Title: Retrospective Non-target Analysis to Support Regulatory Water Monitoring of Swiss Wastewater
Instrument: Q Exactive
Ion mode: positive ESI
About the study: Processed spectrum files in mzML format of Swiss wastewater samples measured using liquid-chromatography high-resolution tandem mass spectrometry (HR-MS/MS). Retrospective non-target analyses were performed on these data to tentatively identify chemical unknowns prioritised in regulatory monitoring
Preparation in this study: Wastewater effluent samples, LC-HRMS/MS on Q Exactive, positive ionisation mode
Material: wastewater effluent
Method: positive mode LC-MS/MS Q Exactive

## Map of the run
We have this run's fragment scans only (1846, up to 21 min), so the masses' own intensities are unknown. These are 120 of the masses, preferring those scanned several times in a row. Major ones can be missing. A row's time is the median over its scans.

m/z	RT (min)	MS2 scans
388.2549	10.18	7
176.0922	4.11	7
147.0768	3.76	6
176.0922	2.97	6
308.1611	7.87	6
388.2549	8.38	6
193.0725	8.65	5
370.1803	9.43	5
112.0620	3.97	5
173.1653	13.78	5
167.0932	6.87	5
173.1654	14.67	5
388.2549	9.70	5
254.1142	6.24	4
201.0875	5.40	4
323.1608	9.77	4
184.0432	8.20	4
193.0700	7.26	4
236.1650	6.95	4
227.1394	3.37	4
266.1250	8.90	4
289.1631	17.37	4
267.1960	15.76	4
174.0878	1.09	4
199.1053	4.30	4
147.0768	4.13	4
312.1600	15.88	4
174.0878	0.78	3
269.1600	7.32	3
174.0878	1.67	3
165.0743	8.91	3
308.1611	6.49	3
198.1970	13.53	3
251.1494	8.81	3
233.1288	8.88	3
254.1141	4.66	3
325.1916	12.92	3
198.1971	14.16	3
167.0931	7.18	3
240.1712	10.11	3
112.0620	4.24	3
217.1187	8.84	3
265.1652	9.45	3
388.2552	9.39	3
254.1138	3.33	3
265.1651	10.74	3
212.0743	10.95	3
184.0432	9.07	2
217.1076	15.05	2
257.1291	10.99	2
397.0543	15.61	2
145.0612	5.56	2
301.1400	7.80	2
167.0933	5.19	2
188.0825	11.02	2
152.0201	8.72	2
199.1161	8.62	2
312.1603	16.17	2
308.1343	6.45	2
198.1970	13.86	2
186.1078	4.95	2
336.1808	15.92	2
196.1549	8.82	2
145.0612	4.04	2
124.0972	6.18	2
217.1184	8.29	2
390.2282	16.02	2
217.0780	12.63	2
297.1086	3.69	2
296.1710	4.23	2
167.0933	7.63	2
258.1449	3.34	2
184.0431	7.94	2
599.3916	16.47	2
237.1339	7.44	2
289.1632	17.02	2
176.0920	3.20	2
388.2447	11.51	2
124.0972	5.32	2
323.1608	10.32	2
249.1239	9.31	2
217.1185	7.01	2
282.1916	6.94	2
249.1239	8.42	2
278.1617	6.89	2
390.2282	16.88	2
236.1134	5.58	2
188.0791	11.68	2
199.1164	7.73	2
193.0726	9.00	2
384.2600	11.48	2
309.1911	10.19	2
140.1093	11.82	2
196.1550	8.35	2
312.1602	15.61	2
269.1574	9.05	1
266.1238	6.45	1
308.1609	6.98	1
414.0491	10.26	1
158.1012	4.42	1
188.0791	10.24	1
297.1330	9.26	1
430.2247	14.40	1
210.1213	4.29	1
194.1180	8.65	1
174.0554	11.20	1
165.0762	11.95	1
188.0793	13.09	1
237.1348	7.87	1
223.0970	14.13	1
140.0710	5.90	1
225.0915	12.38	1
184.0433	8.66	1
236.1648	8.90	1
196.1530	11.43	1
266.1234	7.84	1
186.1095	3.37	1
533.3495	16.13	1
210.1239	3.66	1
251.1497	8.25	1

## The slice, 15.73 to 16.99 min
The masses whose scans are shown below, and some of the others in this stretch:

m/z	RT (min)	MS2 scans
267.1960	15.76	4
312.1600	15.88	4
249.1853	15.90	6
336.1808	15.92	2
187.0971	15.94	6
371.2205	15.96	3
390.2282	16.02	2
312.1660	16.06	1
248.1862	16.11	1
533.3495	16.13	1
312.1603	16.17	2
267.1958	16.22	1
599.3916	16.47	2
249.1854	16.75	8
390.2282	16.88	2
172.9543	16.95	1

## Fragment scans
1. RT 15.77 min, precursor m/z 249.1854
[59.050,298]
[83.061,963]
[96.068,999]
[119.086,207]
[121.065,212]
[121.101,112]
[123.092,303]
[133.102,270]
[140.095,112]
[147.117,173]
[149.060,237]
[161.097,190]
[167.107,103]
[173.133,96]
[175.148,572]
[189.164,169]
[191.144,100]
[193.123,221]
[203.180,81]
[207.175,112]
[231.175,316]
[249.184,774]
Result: Mass differences fit H2O to 231.175, C2H2O to 207.175, C4H8 to 193.123, C2H4O2 to 189.164. Ion formula C16H25O2+; adduct and structure open. A better scan would help confirm this. Estimated probability 0.98.

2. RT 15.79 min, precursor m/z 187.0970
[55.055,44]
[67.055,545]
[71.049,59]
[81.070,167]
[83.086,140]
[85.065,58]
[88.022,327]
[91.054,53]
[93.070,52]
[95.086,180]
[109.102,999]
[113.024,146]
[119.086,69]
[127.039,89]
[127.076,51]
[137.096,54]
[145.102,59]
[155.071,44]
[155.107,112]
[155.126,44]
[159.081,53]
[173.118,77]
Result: Likely formula C9H14O4 ([M+H]+, ion C9H15O4+). Estimated probability 0.88.

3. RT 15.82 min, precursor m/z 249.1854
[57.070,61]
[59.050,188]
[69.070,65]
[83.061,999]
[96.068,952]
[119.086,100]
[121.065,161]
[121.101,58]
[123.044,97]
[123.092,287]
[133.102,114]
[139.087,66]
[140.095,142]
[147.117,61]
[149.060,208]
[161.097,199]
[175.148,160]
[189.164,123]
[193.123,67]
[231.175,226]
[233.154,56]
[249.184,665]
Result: Mass differences fit H2O to 231.175, C2H4O2 to 189.164. Ion formula C16H25O2+; adduct and structure open. A better scan would help confirm this.

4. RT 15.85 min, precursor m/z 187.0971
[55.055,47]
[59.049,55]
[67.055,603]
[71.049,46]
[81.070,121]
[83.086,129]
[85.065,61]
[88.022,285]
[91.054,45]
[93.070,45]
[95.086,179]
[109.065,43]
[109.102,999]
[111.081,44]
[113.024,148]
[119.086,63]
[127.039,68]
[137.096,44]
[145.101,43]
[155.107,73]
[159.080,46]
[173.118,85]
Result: Likely formula C9H14O4 ([M+H]+, ion C9H15O4+). Estimated probability 0.88.

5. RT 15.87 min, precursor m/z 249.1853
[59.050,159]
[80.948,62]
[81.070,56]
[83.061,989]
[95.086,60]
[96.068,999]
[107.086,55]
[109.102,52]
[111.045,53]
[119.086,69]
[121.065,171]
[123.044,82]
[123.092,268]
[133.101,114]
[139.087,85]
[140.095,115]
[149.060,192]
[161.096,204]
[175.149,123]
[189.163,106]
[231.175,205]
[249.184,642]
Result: Mass differences fit H2O to 231.175, C2H4O2 to 189.163. Ion formula C16H25O2+; adduct and structure open. A better scan would help confirm this.

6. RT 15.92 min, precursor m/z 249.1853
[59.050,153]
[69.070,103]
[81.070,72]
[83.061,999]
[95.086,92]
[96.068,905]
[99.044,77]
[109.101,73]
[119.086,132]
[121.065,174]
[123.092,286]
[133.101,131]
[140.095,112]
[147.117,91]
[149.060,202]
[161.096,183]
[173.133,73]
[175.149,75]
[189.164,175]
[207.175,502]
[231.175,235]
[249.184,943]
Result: Mass differences fit H2O to 231.175, C2H2O to 207.175, C2H4O2 to 189.164. Ion formula C16H25O2+; adduct and structure open. A better scan would help confirm this.

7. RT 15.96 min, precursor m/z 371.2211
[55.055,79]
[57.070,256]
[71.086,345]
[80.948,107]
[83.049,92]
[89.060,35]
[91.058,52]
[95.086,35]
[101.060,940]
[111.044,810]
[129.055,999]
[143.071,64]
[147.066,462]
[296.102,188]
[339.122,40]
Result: By mass alone: 147.066 C6H11O4+, 129.055 C6H9O3+, 111.044 C6H7O2+, 101.060 C5H9O2+, 71.086 C5H11+. Tentative formulas, best first: C16H36O7P+, score 0.10.

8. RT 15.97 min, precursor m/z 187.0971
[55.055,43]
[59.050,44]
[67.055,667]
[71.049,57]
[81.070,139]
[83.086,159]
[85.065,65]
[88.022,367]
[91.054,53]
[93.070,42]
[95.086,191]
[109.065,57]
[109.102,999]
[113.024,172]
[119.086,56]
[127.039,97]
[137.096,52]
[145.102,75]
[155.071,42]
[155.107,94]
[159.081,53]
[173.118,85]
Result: Likely formula C9H14O4 ([M+H]+, ion C9H15O4+). Estimated probability 0.88.

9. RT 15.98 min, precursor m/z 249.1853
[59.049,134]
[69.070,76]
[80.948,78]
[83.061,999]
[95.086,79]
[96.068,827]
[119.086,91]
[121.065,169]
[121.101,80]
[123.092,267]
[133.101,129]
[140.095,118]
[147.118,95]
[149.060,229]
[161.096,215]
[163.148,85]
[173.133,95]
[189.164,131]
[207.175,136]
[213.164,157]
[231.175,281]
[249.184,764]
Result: Mass differences fit H2O to 231.175, 2 H2O to 213.164, C2H2O to 207.175, C2H4O2 to 189.164. Ion formula C16H25O2+; adduct and structure open. A better scan would help confirm this.

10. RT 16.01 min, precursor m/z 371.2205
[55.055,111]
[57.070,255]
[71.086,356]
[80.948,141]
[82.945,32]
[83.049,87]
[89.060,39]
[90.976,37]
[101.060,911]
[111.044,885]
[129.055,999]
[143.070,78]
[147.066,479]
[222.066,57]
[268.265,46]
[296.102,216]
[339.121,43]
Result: By mass alone: 147.066 C6H11O4+, 129.055 C6H9O3+, 111.044 C6H7O2+, 101.060 C5H9O2+, 71.086 C5H11+. Tentative formulas, best first: C16H36O7P+, score 0.60; C21H32NaO4+, score 0.13. Top candidate: [M+H]+ of C16H35O7P.

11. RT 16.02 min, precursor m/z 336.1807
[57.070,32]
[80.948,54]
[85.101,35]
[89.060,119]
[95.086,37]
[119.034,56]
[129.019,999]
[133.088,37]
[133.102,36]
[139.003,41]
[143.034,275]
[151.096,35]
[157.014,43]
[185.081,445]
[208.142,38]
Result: By mass alone: 143.034 C6H7O4+, 129.019 C5H5O4+, 119.034 C4H7O4+, 89.060 C4H9O2+. Tentative formulas, best first: C18H26NO5+, score 0.43.

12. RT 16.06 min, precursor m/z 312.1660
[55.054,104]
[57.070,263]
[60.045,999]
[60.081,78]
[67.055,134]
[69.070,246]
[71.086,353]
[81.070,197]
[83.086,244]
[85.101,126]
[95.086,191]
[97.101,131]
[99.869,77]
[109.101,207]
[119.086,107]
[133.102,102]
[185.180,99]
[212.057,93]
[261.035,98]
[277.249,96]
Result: Tentative composition C12H26NO8+. This spectrum alone may not be enough to confirm it. Estimated probability 0.81.

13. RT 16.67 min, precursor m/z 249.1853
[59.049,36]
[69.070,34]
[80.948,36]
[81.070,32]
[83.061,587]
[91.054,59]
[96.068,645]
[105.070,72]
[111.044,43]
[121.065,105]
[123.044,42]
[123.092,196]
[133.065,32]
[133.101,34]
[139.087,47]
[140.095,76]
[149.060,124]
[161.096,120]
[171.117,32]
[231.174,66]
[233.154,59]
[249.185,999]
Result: Mass differences fit H2O to 231.174. Ion formula C16H25O2+; adduct and structure open. A better scan would help confirm this.

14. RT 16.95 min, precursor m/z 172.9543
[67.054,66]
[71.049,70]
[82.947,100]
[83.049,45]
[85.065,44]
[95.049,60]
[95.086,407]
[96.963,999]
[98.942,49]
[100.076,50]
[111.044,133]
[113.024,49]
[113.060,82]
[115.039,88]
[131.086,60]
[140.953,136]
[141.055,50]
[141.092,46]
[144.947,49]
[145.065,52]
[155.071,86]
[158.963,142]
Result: No confident match or formula.

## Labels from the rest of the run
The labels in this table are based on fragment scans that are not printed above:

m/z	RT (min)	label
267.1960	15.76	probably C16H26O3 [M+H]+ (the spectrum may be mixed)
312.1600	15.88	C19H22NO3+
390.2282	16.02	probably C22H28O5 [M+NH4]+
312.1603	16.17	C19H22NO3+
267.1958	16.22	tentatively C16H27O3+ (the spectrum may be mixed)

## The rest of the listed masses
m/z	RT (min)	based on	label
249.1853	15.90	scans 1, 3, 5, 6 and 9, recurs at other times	probably C16H25O2+ (perhaps background, or a peak's tail)
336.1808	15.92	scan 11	unknown
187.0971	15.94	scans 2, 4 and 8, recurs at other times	probably C9H14O4 [M+H]+ (perhaps background, or a peak's tail)
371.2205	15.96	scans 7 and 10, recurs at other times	unknown (perhaps background, or a peak's tail)
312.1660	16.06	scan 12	tentatively C12H26NO8+
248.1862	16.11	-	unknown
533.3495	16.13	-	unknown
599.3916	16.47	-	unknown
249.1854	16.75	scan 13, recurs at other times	probably C16H25O2+ (perhaps background, or a peak's tail)
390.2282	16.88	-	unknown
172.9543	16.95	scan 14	unknown